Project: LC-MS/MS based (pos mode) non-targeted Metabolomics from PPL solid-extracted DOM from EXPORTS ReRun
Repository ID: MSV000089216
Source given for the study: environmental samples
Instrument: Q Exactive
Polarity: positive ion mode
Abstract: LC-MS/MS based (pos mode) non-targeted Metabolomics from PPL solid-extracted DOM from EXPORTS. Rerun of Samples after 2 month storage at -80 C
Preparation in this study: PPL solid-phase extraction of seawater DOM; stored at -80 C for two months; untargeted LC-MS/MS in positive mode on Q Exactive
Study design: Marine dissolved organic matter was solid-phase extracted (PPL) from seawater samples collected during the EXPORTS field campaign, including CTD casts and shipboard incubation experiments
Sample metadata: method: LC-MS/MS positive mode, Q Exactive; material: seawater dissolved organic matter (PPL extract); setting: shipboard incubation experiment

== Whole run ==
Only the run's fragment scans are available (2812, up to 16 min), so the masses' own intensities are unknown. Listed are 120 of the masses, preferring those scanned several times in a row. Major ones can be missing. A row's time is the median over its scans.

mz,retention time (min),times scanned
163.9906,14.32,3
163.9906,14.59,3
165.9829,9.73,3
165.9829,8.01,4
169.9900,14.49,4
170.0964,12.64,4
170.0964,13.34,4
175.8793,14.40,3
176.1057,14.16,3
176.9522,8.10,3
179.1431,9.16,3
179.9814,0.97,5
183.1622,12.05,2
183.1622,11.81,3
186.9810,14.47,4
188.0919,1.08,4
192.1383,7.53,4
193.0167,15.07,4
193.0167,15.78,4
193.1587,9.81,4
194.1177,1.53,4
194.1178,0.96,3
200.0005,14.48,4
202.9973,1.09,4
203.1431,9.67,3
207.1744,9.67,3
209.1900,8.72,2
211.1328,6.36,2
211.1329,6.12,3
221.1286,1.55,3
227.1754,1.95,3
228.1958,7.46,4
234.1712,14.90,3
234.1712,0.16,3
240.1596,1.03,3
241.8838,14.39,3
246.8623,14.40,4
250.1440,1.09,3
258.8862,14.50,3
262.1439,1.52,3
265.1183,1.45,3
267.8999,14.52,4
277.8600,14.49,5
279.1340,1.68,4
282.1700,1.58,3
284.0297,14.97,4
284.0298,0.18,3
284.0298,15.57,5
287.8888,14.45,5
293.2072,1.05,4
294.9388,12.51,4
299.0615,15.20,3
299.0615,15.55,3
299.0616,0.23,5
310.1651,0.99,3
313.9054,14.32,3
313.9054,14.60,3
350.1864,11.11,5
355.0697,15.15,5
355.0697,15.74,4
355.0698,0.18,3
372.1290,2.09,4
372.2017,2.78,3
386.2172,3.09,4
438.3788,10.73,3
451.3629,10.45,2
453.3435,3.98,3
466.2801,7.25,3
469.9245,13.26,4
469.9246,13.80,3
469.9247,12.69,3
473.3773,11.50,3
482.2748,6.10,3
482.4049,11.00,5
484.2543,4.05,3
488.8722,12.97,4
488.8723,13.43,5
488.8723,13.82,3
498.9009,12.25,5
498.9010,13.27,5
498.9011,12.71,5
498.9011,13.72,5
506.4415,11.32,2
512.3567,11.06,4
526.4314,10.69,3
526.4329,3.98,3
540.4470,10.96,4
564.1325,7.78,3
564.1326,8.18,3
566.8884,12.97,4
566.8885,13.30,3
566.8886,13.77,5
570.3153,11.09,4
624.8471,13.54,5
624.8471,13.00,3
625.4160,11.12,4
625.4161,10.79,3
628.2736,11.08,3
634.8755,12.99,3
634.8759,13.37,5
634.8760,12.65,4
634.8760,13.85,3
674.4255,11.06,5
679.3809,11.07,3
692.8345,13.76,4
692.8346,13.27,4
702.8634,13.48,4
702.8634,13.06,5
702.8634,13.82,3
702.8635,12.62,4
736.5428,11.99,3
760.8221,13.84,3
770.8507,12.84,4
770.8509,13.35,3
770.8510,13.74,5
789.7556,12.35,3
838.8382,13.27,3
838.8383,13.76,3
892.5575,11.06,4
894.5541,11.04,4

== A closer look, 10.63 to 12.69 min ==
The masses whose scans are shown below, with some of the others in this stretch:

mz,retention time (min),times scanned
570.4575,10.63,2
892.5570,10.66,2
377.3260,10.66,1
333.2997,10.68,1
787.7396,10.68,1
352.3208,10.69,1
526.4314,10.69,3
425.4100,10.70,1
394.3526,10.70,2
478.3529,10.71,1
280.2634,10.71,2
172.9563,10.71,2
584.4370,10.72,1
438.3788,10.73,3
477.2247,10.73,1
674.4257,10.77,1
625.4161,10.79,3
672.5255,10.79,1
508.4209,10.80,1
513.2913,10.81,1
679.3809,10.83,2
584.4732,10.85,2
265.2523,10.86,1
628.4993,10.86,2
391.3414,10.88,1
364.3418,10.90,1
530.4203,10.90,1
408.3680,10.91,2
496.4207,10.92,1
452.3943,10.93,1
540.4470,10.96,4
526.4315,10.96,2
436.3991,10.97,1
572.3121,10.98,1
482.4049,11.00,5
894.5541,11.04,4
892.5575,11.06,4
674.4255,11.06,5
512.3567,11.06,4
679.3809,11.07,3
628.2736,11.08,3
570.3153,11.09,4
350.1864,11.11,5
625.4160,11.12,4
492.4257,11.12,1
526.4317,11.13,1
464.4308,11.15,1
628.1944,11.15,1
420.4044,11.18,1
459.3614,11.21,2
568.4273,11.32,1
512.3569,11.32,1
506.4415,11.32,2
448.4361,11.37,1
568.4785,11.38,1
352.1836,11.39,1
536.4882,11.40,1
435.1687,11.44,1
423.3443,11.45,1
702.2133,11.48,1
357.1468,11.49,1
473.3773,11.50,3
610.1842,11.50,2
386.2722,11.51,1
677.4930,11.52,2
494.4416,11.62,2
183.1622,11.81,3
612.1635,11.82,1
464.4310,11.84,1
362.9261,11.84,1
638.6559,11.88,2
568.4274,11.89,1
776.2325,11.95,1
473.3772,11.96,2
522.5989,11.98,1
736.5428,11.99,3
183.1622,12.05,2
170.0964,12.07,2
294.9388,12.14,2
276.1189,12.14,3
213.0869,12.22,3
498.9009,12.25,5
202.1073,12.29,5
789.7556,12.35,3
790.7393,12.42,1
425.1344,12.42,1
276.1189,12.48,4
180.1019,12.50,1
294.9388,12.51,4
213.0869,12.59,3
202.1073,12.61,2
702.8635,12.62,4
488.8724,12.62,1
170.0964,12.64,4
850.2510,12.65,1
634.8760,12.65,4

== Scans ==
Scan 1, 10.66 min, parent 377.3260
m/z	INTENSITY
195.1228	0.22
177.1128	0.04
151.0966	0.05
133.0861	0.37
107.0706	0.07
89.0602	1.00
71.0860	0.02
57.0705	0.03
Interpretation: Tentatively 2-[2-[2-(2-tridecoxyethoxy)ethoxy]ethoxy]ethanol, CCCCCCCCCCCCCOCCOCCOCCOCCO or a related isomer (C21H44O5, [M+H]+). Confidence 0.57. Class: Organooxygen compounds.
Peak assignments: 107.0706 C4H11O3+ | 151.0966 C6H15O4+ | 195.1228 C8H19O5+

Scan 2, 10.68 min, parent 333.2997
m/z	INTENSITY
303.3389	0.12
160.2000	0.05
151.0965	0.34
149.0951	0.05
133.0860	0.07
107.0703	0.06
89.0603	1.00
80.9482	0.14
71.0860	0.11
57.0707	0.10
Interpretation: Tentatively 2-[2-(2-tridecoxyethoxy)ethoxy]ethanol, CCCCCCCCCCCCCOCCOCCOCCO or a related isomer (C19H40O4, [M+H]+). Confidence 0.67. Class: Organooxygen compounds.
Peak assignments: 57.0707 C4H9+ | 71.0860 C5H11+ | 107.0703 C4H11O3+ | 151.0965 C6H15O4+

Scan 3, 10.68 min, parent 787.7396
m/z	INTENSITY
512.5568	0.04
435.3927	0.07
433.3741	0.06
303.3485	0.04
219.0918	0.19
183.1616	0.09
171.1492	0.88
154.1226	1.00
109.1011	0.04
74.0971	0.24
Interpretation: Small ions: 171.1492 C9H19N2O+, 154.1226 C9H16NO+.

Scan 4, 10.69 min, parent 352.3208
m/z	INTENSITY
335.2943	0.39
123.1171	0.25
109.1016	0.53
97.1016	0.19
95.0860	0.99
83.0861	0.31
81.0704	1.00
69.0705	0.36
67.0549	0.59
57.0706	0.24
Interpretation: Tentatively the lipid FA 22:3 (C22H38O2, [M+NH4]+). Confidence 0.50.
Peak assignments: 57.0706 C4H9+ | 67.0549 C5H7+ | 69.0705 C5H9+ | 81.0704 C6H9+ | 83.0861 C6H11+ | 95.0860 C7H11+ | 97.1016 C7H13+ | 109.1016 C8H13+ | 123.1171 C9H15+ | 335.2943 C22H39O2+ loss of NH3

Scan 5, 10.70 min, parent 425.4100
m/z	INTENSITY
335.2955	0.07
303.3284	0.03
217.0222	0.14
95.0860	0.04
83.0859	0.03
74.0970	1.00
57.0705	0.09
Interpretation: Formula candidates: C26H53N2O2+ 0.75. Top candidate: [M+H]+ of C26H52N2O2. If C26H53N2O2+: fragment formulas: 74.0970 C4H12N+, 57.0705 C4H9+.

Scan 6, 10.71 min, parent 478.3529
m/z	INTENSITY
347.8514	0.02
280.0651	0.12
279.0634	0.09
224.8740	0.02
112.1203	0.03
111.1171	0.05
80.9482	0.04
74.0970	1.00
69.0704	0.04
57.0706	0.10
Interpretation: Formula candidates: C28H48NO5+ 0.55. Top candidate: [M+H]+ of C28H47NO5. If C28H48NO5+: fragment formulas: 111.1171 C8H15+, 74.0970 C4H12N+, 57.0706 C4H9+.

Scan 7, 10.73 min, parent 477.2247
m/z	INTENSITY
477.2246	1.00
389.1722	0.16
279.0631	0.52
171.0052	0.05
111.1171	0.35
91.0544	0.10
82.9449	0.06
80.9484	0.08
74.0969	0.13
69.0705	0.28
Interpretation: Tentatively CC(C)C(=O)OCC(C)(C)C(OC(=O)c1ccccc1C(=O)OCc1ccccc1)C(C)C or a related isomer (C27H34O6, [M+Na]+). Confidence 0.52.
Peak assignments: 69.0705 C5H9+ | 91.0544 C7H7+ | 111.1171 C8H15+ | 279.0631 C15H12NaO4+ | 389.1722 C23H26NaO4+ loss of C4H8O2 | 477.2246 C27H34NaO6+ (precursor)

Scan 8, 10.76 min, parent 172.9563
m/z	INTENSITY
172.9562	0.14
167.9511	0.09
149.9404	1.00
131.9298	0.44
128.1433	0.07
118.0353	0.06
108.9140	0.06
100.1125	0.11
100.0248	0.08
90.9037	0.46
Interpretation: Reads as inorganic or metal-containing ion. Confidence 0.80.

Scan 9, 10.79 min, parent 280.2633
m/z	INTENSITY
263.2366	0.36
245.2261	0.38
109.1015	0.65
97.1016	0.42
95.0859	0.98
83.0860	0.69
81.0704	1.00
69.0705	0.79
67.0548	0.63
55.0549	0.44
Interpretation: Tentatively the lipid FA 18:2 amide (C18H33NO, [M+H]+). Confidence 0.66.
Peak assignments: 55.0549 C4H7+ | 67.0548 C5H7+ | 69.0705 C5H9+ | 81.0704 C6H9+ | 83.0860 C6H11+ | 95.0859 C7H11+ | 97.1016 C7H13+ | 109.1015 C8H13+ | 245.2261 C18H29+ loss of H2O + NH3 | 263.2366 C18H31O+ loss of NH3

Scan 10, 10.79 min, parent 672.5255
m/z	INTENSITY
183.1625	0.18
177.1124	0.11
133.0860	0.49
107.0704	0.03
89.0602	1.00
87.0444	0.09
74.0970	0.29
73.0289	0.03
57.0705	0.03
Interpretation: Ion formula probably C34H74NO11+. Confidence 0.87.
Peak assignments: 87.0444 C4H7O2+ | 89.0602 C4H9O2+ | 133.0860 C6H13O3+ | 177.1124 C8H17O4+

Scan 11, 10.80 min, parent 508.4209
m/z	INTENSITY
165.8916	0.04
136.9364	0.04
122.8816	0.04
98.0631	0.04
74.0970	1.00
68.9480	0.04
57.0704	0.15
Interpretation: Ion formula probably C27H58NO7+. Another ion of the same compound would help confirm this. Confidence 0.68.
Peak assignments: 57.0704 C4H9+ | 74.0970 C4H12N+

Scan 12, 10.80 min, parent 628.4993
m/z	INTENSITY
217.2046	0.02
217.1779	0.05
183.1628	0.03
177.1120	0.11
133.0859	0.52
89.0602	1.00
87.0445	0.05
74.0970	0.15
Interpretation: Tentatively CCCCCCCCCCCCCCOCCOCCOCCOCCOCCOCCOCCOCCOCCO or a related isomer (C32H66O10, [M+NH4]+). Confidence 0.64.
Peak assignments: 87.0445 C4H7O2+ | 89.0602 C4H9O2+ | 133.0859 C6H13O3+ | 177.1120 C8H17O4+

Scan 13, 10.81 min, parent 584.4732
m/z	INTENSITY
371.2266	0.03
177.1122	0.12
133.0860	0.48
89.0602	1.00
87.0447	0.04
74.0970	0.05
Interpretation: Tentatively CCCCCCCCCCCCCCOCCOCCOCCOCCOCCOCCOCCOCCO or a related isomer (C30H62O9, [M+NH4]+). Confidence 0.60. Class: Organooxygen compounds.
Peak assignments: 89.0602 C4H9O2+ | 133.0860 C6H13O3+ | 177.1122 C8H17O4+

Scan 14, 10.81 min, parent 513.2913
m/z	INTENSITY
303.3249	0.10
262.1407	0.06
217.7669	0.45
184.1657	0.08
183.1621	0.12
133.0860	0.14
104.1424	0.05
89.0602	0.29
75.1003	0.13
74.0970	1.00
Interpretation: Small ions: 133.0860 C6H13O3+, 89.0602 C4H9O2+, 74.0970 C4H12N+.

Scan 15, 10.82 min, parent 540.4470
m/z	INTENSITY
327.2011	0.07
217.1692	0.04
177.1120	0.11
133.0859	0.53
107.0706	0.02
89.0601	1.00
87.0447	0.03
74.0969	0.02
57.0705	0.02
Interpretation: Tentatively CCCCCCCCCCCCCCOCCOCCOCCOCCOCCOCCOCCO or a related isomer (C28H58O8, [M+NH4]+). Confidence 0.60.
Peak assignments: 327.2011 C14H31O8+

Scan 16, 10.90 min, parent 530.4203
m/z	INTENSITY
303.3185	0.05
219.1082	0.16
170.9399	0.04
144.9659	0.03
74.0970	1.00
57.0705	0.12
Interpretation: Ion formula probably C33H56NO4+. Confidence 0.57.
Peak assignments: 57.0705 C4H9+ | 74.0970 C4H12N+

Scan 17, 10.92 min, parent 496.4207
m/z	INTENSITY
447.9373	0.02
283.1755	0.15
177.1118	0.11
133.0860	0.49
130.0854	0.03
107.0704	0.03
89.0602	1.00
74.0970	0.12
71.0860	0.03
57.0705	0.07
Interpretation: Likely formula C26H54O7 ([M+NH4]+, ion C26H58NO7+). Confidence 0.89.
Peak assignments: 57.0705 C4H9+ | 283.1755 C12H27O7+

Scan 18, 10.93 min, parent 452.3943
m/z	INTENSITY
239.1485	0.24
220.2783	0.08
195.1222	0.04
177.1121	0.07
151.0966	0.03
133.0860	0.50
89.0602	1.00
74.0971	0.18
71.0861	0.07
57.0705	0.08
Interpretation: Tentatively CCCCCCCCCCCCCCOCCOCCOCCOCCOCCO or a related isomer (C24H50O6, [M+NH4]+). Confidence 0.52.
Peak assignments: 57.0705 C4H9+ | 71.0861 C5H11+ | 195.1222 C8H19O5+ | 239.1485 C10H23O6+

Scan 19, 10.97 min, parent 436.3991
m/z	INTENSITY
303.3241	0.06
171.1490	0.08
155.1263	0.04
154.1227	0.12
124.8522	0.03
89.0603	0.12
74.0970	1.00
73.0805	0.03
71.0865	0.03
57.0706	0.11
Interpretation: Composition C24H54NO5+; not identified further. This scan alone may not settle the call. Confidence 0.97.
Peak assignments: 57.0706 C4H9+ | 154.1227 C9H16NO+

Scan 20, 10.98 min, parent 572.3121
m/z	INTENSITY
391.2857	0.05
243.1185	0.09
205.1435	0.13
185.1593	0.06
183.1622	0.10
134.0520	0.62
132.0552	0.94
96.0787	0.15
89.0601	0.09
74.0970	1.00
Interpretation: Small ions: 89.0601 C4H9O2+, 74.0970 C4H12N+.

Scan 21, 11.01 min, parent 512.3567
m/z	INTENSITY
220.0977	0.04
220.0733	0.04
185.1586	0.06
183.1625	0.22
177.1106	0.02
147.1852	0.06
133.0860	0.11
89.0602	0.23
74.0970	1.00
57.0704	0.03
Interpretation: Small ions: 133.0860 C6H13O3+, 89.0602 C4H9O2+.

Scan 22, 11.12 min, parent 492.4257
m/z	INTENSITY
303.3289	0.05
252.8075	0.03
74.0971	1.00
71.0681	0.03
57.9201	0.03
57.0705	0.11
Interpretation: Ion formula probably C27H58NO6+. Another ion of the same compound would help confirm this. Confidence 0.65.
Peak assignments: 57.0705 C4H9+ | 74.0971 C4H12N+

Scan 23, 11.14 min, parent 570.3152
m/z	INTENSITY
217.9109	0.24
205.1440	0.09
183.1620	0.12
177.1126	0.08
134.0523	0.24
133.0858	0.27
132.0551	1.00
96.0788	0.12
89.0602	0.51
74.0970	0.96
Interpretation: Small ions: 133.0858 C6H13O3+, 89.0602 C4H9O2+, 74.0970 C4H12N+. Formula candidates: C27H50NNaO8P+ 0.13.

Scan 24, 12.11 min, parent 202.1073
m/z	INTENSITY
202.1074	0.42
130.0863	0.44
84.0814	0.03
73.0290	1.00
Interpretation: Composition C9H16NO4+; not identified further. Confidence 0.99.
Peak assignments: 73.0290 C3H5O2+ | 130.0863 C6H12NO2+ loss of C3H4O2 | 202.1074 C9H16NO4+ (precursor)

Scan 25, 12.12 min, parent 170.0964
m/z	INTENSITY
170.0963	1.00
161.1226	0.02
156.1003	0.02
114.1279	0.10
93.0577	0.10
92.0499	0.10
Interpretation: Composition C12H12N+; not identified further. Confidence 1.00. Class: Benzene and substituted derivatives.
Peak assignments: 92.0499 C6H6N+ loss of C6H6 | 93.0577 C6H7N+• | 170.0963 C12H12N+ (precursor)

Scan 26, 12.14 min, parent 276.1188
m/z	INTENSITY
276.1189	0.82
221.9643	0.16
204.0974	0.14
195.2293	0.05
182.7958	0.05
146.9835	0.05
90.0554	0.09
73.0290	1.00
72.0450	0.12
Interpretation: Composition C10H18N3O6+; not identified further. Confidence 0.96.
Peak assignments: 72.0450 C3H6NO+ | 73.0290 C3H5O2+ | 90.0554 C3H8NO2+ | 204.0974 C7H14N3O4+ loss of C3H4O2 | 276.1189 C10H18N3O6+ (precursor)

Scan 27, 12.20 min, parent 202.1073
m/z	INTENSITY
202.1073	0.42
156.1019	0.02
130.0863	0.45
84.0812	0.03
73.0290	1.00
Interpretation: Composition C9H16NO4+; not identified further. Confidence 0.99. Class: Carboxylic acids and derivatives.
Peak assignments: 73.0290 C3H5O2+ | 130.0863 C6H12NO2+ loss of C3H4O2 | 202.1073 C9H16NO4+ (precursor)

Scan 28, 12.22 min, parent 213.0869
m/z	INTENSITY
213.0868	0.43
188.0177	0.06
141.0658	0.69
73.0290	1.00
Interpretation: Likely formula C9H12N2O4 ([M+H]+, ion C9H13N2O4+). Confidence 0.92.
Peak assignments: 73.0290 C3H5O2+ | 141.0658 C6H9N2O2+ loss of C3H4O2 | 213.0868 C9H13N2O4+ (precursor)

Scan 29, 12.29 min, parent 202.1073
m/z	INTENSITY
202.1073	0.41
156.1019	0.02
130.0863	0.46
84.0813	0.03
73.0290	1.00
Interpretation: Composition C9H16NO4+; not identified further. Confidence 0.99.
Peak assignments: 73.0290 C3H5O2+ | 130.0863 C6H12NO2+ loss of C3H4O2 | 202.1073 C9H16NO4+ (precursor)

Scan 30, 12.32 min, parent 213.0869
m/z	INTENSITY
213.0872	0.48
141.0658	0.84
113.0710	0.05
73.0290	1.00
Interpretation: Likely formula C9H12N2O4 ([M+H]+, ion C9H13N2O4+). Confidence 0.94.
Peak assignments: 73.0290 C3H5O2+ | 113.0710 C5H9N2O+ | 141.0658 C6H9N2O2+ loss of C3H4O2 | 213.0872 C9H13N2O4+ (precursor)

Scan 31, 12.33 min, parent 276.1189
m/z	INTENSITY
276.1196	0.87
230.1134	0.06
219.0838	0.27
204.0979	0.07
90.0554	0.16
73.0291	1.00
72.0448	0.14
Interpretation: Composition C10H18N3O6+; not identified further. Confidence 0.96.
Peak assignments: 72.0448 C3H6NO+ | 73.0291 C3H5O2+ | 90.0554 C3H8NO2+ | 204.0979 C7H14N3O4+ loss of C3H4O2 | 230.1134 C9H16N3O4+ loss of CH2O2 | 276.1196 C10H18N3O6+ (precursor)

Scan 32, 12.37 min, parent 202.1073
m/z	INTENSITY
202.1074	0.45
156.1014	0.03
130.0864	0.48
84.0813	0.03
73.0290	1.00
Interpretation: Composition C9H16NO4+; not identified further. Confidence 0.99. Class: Carboxylic acids and derivatives.
Peak assignments: 73.0290 C3H5O2+ | 130.0864 C6H12NO2+ loss of C3H4O2 | 202.1074 C9H16NO4+ (precursor)

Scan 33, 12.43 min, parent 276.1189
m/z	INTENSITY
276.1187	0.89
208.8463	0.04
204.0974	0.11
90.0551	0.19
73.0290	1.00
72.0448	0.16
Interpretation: Composition C10H18N3O6+; not identified further. Confidence 0.96.
Peak assignments: 72.0448 C3H6NO+ | 73.0290 C3H5O2+ | 90.0551 C3H8NO2+ | 204.0974 C7H14N3O4+ loss of C3H4O2 | 276.1187 C10H18N3O6+ (precursor)

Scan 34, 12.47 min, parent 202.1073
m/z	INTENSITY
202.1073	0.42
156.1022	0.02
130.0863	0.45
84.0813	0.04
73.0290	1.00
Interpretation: Composition C9H16NO4+; not identified further. Confidence 0.99.
Peak assignments: 73.0290 C3H5O2+ | 130.0863 C6H12NO2+ loss of C3H4O2 | 202.1073 C9H16NO4+ (precursor)

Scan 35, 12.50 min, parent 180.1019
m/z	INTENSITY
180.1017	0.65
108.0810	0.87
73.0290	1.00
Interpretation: Composition C10H14NO2+; not identified further. Confidence 1.00.
Chance of each structure for C10H13NO2 [M+H]+: 3-hydroxy-N-(4-methylphenyl)propanamide, Cc1ccc(NC(=O)CCO)cc1 0.07 | 5-(3-hydroxypropionyl)-2,3-dihydro-1H-pyrrolizine, O=C(CCO)c1ccc2n1CCC2 0.03 | other 0.90
Peak assignments: 73.0290 C3H5O2+ | 108.0810 C7H10N+ loss of C3H4O2 | 180.1017 C10H14NO2+ (precursor)

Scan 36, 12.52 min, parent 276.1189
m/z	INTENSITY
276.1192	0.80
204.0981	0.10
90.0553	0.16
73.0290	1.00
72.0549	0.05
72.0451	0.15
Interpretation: Composition C10H18N3O6+; not identified further. Confidence 0.96.
Peak assignments: 72.0451 C3H6NO+ | 73.0290 C3H5O2+ | 90.0553 C3H8NO2+ | 204.0981 C7H14N3O4+ loss of C3H4O2 | 276.1192 C10H18N3O6+ (precursor)

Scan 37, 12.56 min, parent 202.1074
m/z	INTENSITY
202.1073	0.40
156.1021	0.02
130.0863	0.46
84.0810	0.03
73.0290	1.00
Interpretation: Composition C9H16NO4+; not identified further. Confidence 0.99.
Peak assignments: 73.0290 C3H5O2+ | 130.0863 C6H12NO2+ loss of C3H4O2 | 202.1073 C9H16NO4+ (precursor)

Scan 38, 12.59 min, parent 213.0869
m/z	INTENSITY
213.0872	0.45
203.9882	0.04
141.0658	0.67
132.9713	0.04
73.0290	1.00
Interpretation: Likely formula C9H12N2O4 ([M+H]+, ion C9H13N2O4+). Confidence 0.92.
Peak assignments: 73.0290 C3H5O2+ | 141.0658 C6H9N2O2+ loss of C3H4O2 | 213.0872 C9H13N2O4+ (precursor)

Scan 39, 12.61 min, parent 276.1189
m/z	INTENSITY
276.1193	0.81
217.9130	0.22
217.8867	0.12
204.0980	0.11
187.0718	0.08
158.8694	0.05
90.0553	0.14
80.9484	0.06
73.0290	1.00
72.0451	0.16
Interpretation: Composition C10H18N3O6+; not identified further. Confidence 0.96.
Peak assignments: 72.0451 C3H6NO+ | 73.0290 C3H5O2+ | 90.0553 C3H8NO2+ | 187.0718 C7H11N2O4+ loss of C3H7NO2 | 204.0980 C7H14N3O4+ loss of C3H4O2 | 276.1193 C10H18N3O6+ (precursor)

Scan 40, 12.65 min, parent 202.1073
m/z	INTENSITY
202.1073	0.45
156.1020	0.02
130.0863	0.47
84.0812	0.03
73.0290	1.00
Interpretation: Composition C9H16NO4+; not identified further. Confidence 0.99.
Peak assignments: 73.0290 C3H5O2+ | 130.0863 C6H12NO2+ loss of C3H4O2 | 202.1073 C9H16NO4+ (precursor)

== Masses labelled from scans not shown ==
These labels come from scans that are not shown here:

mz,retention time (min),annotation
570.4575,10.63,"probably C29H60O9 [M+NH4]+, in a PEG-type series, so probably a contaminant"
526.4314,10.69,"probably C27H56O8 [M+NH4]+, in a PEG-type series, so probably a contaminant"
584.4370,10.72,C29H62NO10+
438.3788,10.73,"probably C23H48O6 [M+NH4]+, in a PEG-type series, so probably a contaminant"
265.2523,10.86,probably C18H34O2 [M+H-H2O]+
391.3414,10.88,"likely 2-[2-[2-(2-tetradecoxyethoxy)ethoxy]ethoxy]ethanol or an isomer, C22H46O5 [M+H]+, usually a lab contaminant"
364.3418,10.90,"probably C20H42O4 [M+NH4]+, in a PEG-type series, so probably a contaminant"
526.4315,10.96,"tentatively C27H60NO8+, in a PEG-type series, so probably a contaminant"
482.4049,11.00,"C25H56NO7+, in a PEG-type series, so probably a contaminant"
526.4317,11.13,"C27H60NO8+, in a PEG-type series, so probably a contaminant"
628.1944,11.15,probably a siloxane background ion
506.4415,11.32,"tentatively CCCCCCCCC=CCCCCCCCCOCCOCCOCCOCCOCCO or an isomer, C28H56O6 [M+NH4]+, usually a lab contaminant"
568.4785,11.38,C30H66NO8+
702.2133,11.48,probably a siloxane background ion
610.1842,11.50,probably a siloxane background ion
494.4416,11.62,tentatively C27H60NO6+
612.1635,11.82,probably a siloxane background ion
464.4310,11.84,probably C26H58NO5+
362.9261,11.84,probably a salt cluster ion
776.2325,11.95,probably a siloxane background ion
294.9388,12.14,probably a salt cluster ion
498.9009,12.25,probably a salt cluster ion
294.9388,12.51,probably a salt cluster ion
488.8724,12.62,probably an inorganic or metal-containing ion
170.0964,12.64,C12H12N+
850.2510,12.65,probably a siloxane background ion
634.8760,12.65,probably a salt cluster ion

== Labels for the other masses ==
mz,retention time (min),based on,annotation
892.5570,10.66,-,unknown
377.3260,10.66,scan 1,"tentatively 2-[2-[2-(2-tridecoxyethoxy)ethoxy]ethoxy]ethanol or an isomer, C21H44O5 [M+H]+, usually a lab contaminant"
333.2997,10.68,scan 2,"tentatively 2-[2-(2-tridecoxyethoxy)ethoxy]ethanol or an isomer, C19H40O4 [M+H]+, usually a lab contaminant"
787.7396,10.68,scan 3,unknown
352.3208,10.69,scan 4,"tentatively FA 22:3, C22H38O2 [M+NH4]+"
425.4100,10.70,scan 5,unknown
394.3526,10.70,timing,"probably [M+NH4]+ of the molecule that gives 377.3260 (C21H44O5), usually a lab contaminant"
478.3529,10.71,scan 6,unknown
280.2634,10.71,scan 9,"tentatively FA 18:2 amide, C18H33NO [M+H]+"
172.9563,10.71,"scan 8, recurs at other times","probably an inorganic or metal-containing ion (perhaps background, or a peak's tail)"
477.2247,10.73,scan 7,"tentatively CC(C)C(=O)OCC(C)(C)C(OC(=O)c1ccccc1C(=O)OCc1ccccc1)C(C)C or an isomer, C27H34O6 [M+Na]+, usually a lab contaminant"
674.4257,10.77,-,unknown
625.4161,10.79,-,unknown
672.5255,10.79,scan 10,"tentatively C34H74NO11+, in a PEG-type series, so probably a contaminant"
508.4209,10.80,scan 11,tentatively C27H58NO7+
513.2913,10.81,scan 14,unknown
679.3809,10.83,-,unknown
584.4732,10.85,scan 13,"tentatively CCCCCCCCCCCCCCOCCOCCOCCOCCOCCOCCOCCOCCO or an isomer, C30H62O9 [M+NH4]+, usually a lab contaminant"
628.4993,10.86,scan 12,"tentatively CCCCCCCCCCCCCCOCCOCCOCCOCCOCCOCCOCCOCCOCCO or an isomer, C32H66O10 [M+NH4]+, usually a lab contaminant"
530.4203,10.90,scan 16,tentatively C33H56NO4+
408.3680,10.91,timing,"probably [M+NH4]+ of the molecule that gives 391.3414 (C22H46O5), usually a lab contaminant"
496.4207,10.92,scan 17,"probably C26H54O7 [M+NH4]+, in a PEG-type series, so probably a contaminant"
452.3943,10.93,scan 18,"tentatively CCCCCCCCCCCCCCOCCOCCOCCOCCOCCO or an isomer, C24H50O6 [M+NH4]+, usually a lab contaminant"
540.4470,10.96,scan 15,"tentatively CCCCCCCCCCCCCCOCCOCCOCCOCCOCCOCCOCCO or an isomer, C28H58O8 [M+NH4]+, usually a lab contaminant"
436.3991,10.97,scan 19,probably C24H54NO5+
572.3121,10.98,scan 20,unknown
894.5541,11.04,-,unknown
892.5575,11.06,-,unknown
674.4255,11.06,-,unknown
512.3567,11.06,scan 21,unknown
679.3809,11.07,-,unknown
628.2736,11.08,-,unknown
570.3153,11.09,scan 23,unknown
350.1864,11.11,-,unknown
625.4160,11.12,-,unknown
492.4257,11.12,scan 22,tentatively C27H58NO6+
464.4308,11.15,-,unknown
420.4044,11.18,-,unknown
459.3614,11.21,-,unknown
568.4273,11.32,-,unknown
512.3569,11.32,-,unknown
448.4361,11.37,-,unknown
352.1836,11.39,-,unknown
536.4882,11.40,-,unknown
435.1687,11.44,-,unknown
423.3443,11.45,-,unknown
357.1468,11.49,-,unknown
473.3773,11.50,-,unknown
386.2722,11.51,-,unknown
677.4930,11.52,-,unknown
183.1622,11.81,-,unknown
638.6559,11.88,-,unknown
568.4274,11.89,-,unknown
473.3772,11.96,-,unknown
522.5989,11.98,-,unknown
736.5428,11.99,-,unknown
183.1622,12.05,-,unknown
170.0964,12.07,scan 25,C12H12N+
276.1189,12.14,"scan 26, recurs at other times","C10H18N3O6+ (perhaps background, or a peak's tail)"
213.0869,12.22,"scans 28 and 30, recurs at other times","probably C9H12N2O4 [M+H]+ (perhaps background, or a peak's tail)"
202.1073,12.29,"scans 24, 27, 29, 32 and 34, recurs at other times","C9H16NO4+ (perhaps background, or a peak's tail)"
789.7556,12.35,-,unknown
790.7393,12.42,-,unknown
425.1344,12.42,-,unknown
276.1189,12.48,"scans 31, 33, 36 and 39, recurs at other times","C10H18N3O6+ (perhaps background, or a peak's tail)"
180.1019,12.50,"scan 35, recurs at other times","C10H14NO2+ (perhaps background, or a peak's tail)"
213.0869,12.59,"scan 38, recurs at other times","probably C9H12N2O4 [M+H]+ (perhaps background, or a peak's tail)"
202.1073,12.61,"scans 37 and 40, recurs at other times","C9H16NO4+ (perhaps background, or a peak's tail)"
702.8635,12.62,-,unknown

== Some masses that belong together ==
- At 10.66 min, 2 masses probably come from one molecule, tentatively 2-[2-[2-(2-tridecoxyethoxy)ethoxy]ethoxy]ethanol or an isomer (C21H44O5), usually a lab contaminant: 377.3260 [M+H]+ and 394.3526 [M+NH4]+.
- At 10.88 min, 2 masses probably come from one molecule, likely 2-[2-[2-(2-tetradecoxyethoxy)ethoxy]ethoxy]ethanol or an isomer (C22H46O5), usually a lab contaminant: 391.3414 [M+H]+ and 408.3680 [M+NH4]+.